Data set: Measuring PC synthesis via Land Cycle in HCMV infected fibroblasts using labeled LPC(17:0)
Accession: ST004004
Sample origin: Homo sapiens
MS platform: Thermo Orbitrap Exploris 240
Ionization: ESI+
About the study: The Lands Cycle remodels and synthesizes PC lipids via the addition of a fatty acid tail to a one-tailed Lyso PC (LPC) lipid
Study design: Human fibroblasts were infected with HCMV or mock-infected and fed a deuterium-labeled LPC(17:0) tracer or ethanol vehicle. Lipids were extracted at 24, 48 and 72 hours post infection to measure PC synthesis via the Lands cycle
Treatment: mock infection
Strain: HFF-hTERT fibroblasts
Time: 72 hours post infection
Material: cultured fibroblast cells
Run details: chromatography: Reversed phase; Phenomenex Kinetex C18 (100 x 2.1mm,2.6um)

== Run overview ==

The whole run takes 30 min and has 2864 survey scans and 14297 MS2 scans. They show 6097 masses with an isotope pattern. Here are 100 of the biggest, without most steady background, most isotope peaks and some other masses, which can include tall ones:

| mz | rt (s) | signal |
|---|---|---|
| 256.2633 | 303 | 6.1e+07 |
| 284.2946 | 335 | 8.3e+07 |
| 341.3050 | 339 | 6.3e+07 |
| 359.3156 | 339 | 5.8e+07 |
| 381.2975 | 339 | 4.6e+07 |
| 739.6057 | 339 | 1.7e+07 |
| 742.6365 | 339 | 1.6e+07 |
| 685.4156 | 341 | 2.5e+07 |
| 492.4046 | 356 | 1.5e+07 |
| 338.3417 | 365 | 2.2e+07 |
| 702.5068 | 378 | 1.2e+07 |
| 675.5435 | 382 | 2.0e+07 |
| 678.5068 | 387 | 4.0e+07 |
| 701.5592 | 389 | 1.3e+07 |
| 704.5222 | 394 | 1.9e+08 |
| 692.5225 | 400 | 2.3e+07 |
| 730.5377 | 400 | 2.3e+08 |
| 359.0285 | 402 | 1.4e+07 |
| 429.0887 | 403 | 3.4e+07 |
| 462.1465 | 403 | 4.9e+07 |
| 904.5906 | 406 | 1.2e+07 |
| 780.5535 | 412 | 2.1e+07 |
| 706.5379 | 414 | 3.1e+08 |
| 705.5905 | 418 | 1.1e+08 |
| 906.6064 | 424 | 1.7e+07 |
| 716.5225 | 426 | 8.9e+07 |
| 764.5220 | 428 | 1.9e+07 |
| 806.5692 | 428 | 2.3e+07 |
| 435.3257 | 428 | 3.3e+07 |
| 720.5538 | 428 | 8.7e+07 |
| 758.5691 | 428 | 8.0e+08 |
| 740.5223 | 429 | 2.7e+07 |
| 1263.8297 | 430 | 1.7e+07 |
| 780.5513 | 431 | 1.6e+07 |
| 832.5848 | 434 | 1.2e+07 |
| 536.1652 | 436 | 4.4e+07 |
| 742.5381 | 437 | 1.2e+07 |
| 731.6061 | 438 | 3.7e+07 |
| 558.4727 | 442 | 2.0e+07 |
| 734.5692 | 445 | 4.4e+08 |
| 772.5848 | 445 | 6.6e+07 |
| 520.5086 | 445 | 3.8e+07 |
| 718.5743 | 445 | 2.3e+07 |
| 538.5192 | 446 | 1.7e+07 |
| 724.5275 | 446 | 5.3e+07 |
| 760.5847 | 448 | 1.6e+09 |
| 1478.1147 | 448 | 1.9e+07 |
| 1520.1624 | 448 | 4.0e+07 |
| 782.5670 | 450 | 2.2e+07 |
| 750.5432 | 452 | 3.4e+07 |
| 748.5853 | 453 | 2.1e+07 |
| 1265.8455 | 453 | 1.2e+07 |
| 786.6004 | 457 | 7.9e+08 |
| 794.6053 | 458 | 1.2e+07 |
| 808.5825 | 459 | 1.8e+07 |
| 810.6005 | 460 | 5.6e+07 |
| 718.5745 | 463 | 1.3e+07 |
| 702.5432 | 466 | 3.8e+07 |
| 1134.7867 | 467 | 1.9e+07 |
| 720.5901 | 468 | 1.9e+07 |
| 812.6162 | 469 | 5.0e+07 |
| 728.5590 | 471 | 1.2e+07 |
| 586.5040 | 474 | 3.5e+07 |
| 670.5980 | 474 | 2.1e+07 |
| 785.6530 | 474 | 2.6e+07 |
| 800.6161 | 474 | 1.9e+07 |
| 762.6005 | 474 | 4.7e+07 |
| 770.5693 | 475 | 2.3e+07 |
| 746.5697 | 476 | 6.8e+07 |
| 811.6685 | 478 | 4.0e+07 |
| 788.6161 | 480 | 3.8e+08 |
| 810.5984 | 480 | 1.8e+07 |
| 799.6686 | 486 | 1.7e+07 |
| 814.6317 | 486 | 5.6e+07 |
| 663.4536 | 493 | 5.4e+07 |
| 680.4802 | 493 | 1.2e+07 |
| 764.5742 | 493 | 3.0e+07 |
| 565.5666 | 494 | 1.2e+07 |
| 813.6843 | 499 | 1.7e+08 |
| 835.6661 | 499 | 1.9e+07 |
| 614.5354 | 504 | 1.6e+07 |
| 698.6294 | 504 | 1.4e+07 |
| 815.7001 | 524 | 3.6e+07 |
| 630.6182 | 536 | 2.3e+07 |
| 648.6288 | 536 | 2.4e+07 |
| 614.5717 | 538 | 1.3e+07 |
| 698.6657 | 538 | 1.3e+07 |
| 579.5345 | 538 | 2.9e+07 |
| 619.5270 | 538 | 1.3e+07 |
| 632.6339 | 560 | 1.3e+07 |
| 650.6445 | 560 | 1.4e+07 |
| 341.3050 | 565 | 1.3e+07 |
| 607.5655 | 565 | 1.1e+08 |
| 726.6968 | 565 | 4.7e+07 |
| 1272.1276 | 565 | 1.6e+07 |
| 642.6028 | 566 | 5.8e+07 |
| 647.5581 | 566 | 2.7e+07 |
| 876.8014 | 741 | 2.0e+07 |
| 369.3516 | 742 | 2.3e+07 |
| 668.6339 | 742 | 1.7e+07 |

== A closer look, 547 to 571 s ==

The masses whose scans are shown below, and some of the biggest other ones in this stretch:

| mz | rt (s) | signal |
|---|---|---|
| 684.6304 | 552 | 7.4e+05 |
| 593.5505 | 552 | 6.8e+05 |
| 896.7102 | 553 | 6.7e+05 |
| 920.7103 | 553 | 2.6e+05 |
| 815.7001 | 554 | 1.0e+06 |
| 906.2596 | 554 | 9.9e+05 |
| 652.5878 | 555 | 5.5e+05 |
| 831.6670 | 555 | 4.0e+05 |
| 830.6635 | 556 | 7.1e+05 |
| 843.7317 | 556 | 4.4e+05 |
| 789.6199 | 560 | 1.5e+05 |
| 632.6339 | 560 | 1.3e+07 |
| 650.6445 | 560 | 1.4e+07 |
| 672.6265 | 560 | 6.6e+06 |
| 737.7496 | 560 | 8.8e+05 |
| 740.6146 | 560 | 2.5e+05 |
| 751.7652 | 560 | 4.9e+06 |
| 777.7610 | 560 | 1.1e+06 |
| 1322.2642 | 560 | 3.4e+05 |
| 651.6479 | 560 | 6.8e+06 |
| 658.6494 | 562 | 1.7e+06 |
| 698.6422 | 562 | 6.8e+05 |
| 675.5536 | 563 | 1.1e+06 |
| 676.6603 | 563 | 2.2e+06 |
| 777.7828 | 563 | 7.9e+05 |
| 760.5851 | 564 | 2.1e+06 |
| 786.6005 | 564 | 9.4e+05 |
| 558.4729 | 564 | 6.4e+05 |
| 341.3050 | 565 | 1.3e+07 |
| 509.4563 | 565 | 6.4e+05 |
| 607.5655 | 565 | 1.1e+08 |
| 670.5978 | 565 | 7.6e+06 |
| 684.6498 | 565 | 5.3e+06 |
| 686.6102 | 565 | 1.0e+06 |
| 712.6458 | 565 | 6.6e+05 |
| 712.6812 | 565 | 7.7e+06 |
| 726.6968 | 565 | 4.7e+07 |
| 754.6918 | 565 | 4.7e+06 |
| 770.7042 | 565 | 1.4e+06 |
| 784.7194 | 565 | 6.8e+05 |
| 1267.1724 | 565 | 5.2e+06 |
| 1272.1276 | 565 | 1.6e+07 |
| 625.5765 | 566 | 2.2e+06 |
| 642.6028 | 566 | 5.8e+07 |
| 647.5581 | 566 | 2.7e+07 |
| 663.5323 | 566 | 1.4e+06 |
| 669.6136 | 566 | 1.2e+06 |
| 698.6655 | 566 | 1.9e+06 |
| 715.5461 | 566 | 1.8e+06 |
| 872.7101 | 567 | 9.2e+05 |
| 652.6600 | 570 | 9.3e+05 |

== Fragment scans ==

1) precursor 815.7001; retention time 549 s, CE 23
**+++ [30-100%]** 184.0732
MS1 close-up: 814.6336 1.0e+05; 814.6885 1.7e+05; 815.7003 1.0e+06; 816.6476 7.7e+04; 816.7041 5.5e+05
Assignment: [M+H]+ of SM 42:1;O2, C47H95N2O6P.
Assigned peaks: 184.0732 C5H15NO4P+

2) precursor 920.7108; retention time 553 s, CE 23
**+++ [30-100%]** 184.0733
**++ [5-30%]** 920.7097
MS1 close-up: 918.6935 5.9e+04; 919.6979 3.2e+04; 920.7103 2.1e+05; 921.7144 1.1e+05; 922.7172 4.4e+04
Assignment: PC 46:5, C54H98NO8P, [M+H]+; phosphatidylcholine by its class-specific fragments.
Assigned peaks: 184.0733 C5H15NO4P+; 920.7097 C54H99NO8P+ precursor

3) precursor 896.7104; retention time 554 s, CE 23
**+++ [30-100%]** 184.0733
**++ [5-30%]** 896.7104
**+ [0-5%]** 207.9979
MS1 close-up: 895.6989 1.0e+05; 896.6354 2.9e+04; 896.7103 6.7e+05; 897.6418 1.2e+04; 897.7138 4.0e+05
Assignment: C52H99NO8P+; most likely C52H98NO8P as [M+H]+. No structure assigned.
Assigned peaks: 184.0733 C5H15NO4P+; 896.7104 C52H99NO8P+ precursor

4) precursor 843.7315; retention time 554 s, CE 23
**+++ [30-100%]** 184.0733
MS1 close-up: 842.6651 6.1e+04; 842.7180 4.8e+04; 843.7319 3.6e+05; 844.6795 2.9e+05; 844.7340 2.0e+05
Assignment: C49H100N2O6P+; most likely C49H99N2O6P as [M+H]+. No structure assigned.
Assigned peaks: 184.0733 C5H15NO4P+

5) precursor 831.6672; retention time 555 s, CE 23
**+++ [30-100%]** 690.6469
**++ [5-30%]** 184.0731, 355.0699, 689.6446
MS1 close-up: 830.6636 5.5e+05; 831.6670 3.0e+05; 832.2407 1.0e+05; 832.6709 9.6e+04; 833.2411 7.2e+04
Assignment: The ion is C47H93NO8P+. The selected precursor is its M+1 isotope peak.

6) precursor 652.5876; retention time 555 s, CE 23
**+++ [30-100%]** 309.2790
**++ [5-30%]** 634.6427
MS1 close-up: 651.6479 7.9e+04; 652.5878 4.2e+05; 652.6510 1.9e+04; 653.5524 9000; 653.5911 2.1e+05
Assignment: C40H78NO5+; most likely C40H74O5 as [M+NH4]+. No structure assigned.
Assigned peaks: 309.2790 C20H37O2+
Possible structures for C40H74O5 [M+NH4]+ (probability): CCCCCCCCC=CCCCCCCCC(=O)OCCOCCOC(=O)CCCCCCCC=CCCCCCCCC: 0.28; none of these: 0.72

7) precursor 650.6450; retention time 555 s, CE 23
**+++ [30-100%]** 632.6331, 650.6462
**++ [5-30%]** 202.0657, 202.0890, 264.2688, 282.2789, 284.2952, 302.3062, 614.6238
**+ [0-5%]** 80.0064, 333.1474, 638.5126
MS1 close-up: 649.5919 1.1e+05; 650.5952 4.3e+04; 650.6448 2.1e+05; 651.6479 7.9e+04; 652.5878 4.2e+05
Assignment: Tentatively the lipid Cer 42:1;O2 (C42H83NO3, [M+H]+).
Assigned peaks: 264.2688 C18H34N+; 282.2789 C18H36NO+; 284.2952 C18H38NO+; 302.3062 C18H40NO2+; 614.6238 C42H80NO+ loss of 2 H2O; 632.6331 C42H82NO2+ loss of H2O; 650.6462 C42H84NO3+ precursor

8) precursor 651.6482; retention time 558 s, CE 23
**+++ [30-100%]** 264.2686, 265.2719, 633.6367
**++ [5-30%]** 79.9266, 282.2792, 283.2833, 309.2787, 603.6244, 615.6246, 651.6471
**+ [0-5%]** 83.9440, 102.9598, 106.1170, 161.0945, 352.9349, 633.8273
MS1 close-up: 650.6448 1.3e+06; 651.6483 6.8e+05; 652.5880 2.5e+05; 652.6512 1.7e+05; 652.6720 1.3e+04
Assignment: The ion is C42H84NO3+. The selected precursor is its M+1 isotope peak.

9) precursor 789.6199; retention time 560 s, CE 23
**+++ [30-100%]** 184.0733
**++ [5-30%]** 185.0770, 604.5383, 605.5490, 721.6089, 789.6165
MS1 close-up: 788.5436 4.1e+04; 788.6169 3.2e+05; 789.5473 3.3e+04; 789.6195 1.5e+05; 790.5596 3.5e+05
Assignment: Likely the lipid PC 36:1 (C44H86NO8P, [M+H]+). The selected precursor is its M+1 isotope peak.

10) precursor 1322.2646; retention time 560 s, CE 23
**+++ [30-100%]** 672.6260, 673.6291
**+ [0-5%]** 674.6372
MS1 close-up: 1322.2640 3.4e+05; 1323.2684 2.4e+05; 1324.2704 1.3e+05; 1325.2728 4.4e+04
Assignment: Comes out with scan 7, and together they fit one molecule, C42H83NO3, as [M+H]+ there and [2M+Na]+ here. So this ion is probably C84H166N2NaO6+.

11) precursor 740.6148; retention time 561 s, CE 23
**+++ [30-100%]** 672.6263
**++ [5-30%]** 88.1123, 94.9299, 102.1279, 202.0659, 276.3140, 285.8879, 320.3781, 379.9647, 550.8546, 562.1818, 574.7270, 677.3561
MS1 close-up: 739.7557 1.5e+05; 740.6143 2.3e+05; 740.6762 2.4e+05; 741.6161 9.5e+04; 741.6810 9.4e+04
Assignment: Tentative formulas, best first: C42H82N3O7+, score 0.09. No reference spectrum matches. The spectrum may be mixed.

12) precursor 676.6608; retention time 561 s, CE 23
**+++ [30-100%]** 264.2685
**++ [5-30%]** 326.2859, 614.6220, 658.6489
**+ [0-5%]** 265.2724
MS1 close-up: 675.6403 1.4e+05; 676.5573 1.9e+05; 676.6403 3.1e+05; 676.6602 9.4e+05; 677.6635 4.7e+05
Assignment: ceramide; Cer 18:1;O2/26:1; C44H85NO3; [M+H]+.
Assigned peaks: 264.2685 C18H34N+; 614.6220 C42H80NO+ loss of C2H6O2; 658.6489 C44H84NO2+ loss of H2O

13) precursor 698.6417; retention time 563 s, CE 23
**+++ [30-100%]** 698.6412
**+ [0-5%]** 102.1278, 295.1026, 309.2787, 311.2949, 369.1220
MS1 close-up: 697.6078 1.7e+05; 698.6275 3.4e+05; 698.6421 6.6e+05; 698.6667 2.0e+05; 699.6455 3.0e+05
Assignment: Comes out with scan 12, and together they fit one molecule, C44H85NO3, as [M+H]+ there and [M+Na]+ here. Tentatively the lipid Cer 44:2;O2 (C44H85NO3, [M+Na]+). This ion alone may not settle the call. The spectrum may be mixed.
Assigned peaks: 102.1278 C6H16N+; 309.2787 C20H37O2+; 311.2949 C20H39O2+; 698.6412 C44H85NNaO3+ precursor

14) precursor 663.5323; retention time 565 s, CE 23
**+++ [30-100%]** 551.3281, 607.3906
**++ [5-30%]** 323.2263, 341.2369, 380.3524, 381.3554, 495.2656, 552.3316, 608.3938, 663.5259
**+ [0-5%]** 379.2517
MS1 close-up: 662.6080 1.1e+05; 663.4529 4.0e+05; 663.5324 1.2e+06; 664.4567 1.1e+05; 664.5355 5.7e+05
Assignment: The ion is C39H76KO5+. This ion alone may not settle the call. Much of the strong signal is not assigned to this ion.

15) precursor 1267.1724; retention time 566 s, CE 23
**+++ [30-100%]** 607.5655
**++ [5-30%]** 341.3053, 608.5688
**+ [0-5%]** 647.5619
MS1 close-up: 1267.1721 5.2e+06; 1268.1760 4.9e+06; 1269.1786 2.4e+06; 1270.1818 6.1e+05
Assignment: Best ion formula, uncertain: C78H156NO10+. This ion alone may not settle the call. Much of the strong signal is not assigned to this ion.

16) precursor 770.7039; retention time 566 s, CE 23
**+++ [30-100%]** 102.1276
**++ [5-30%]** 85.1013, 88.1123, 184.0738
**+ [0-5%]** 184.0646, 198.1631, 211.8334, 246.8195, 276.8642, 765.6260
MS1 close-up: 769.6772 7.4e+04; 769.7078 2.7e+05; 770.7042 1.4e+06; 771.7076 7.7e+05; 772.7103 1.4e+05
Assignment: No formula scored well. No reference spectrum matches.

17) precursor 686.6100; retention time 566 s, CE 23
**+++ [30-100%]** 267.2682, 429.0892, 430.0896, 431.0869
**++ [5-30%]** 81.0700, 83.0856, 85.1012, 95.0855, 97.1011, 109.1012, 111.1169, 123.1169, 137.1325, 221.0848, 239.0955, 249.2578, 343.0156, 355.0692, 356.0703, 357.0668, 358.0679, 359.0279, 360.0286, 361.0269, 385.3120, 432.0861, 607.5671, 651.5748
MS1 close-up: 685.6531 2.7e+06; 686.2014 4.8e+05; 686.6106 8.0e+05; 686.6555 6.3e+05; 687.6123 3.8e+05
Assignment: No formula scored well. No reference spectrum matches. The spectrum may be mixed.

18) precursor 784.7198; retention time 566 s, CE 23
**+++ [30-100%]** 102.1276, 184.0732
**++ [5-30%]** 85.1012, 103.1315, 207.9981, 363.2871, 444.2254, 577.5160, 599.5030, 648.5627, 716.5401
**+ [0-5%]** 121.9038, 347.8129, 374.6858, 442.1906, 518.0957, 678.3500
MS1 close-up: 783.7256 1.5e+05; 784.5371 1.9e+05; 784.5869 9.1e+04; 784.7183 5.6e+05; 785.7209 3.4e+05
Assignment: No formula scored well. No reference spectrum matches.

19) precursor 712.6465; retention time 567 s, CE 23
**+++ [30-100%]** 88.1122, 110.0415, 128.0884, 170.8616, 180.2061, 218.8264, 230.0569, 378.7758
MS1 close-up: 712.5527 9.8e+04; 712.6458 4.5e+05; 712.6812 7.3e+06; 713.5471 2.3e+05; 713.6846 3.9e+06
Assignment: Best ion formula, uncertain: C43H86NO6+. A better scan would help confirm this. The spectrum may be mixed.

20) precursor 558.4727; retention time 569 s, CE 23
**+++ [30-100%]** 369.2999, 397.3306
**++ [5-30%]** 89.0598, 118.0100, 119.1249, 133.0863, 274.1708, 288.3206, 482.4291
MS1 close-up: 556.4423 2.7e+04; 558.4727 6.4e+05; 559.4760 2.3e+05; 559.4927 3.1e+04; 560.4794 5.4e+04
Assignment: Best ion formula, uncertain: C32H64NO6+.
Assigned peaks: 369.2999 C22H41O4+ loss of C10H23NO2; 397.3306 C24H45O4+ loss of C8H19NO2

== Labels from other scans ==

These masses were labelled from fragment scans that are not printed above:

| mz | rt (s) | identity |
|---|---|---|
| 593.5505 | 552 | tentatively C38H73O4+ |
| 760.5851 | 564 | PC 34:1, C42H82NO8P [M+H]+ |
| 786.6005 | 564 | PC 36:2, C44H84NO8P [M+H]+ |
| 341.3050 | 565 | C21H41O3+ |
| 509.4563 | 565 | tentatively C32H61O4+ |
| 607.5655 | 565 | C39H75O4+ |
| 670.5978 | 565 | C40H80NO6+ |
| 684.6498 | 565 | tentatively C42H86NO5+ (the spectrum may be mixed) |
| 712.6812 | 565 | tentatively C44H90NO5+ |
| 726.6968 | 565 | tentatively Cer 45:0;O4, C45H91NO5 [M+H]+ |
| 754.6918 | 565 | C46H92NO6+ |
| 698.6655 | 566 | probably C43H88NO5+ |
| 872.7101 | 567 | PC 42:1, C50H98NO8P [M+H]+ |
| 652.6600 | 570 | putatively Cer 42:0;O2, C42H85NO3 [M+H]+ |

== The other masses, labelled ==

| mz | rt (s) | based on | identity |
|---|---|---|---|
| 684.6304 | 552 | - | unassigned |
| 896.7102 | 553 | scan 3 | probably C52H98NO8P [M+H]+ |
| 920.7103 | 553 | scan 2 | PC 46:5, C54H98NO8P [M+H]+ |
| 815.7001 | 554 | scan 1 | SM 42:1;O2, C47H95N2O6P [M+H]+ |
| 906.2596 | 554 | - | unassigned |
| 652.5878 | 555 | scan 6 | probably C40H74O5 [M+NH4]+ |
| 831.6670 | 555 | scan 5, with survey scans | probably an isotope peak of 830.6635 |
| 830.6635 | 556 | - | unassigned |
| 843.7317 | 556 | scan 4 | probably C49H99N2O6P [M+H]+ |
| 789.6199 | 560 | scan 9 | perhaps an isotope peak of C44H87NO8P+ |
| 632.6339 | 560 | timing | probably [M+H-H2O]+ of the molecule that gives 650.6445 (tentatively Cer 42:1;O2) |
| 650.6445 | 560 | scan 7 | tentatively Cer 42:1;O2, C42H83NO3 [M+H]+ |
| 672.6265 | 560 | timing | probably [M+Na]+ of the molecule that gives 650.6445 (tentatively Cer 42:1;O2) |
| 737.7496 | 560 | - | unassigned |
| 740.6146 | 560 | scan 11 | unassigned |
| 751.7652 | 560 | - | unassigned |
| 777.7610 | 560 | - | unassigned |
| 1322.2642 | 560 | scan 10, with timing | probably [2M+Na]+ of the molecule that gives 650.6445 (tentatively Cer 42:1;O2) |
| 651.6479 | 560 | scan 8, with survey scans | probably an isotope peak of 650.6445 |
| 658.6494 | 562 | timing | probably [M+H-H2O]+ of the molecule that gives 676.6603 (Cer 18:1;O2/26:1) |
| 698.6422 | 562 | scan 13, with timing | probably [M+Na]+ of the molecule that gives 676.6603 (Cer 18:1;O2/26:1) |
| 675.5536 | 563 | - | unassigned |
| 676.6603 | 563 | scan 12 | Cer 18:1;O2/26:1, C44H85NO3 [M+H]+ |
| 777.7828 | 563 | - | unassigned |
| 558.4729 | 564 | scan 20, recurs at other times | tentatively C32H64NO6+ (perhaps background, or a peak's tail) |
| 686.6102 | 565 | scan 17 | unassigned |
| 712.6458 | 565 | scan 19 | tentatively C43H86NO6+ (the spectrum may be mixed) |
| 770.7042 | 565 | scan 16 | unassigned |
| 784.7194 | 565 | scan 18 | unassigned |
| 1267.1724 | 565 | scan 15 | tentatively C78H156NO10+ (the spectrum may be mixed) |
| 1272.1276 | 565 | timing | probably [2M+Na]+ of the molecule that gives 663.5323 (C39H76O5) |
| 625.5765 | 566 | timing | probably [M+H]+ of the molecule that gives 663.5323 (C39H76O5) |
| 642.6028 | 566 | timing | probably [M+NH4]+ of the molecule that gives 663.5323 (C39H76O5) |
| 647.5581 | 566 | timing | probably [M+Na]+ of the molecule that gives 663.5323 (C39H76O5) |
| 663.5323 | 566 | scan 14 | probably C39H76KO5+ (the spectrum may be mixed), which with 625.5765, 647.5581, 642.6028 and 1272.1276 fits [M+K]+ of C39H76O5 |
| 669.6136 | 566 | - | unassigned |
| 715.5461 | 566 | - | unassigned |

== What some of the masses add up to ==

- At 560 s, 4 masses probably come from one molecule, tentatively Cer 42:1;O2 (C42H83NO3): 650.6445 [M+H]+, 672.6265 [M+Na]+, 632.6339 [M+H-H2O]+ and 1322.2642 [2M+Na]+.
- At 563 s, 3 masses probably come from one molecule, Cer 18:1;O2/26:1 (C44H85NO3): 676.6603 [M+H]+, 698.6422 [M+Na]+ and 658.6494 [M+H-H2O]+.
- At 566 s, 5 masses probably come from one molecule, C39H76O5: 663.5323 [M+K]+, 625.5765 [M+H]+, 647.5581 [M+Na]+, 642.6028 [M+NH4]+ and 1272.1276 [2M+Na]+.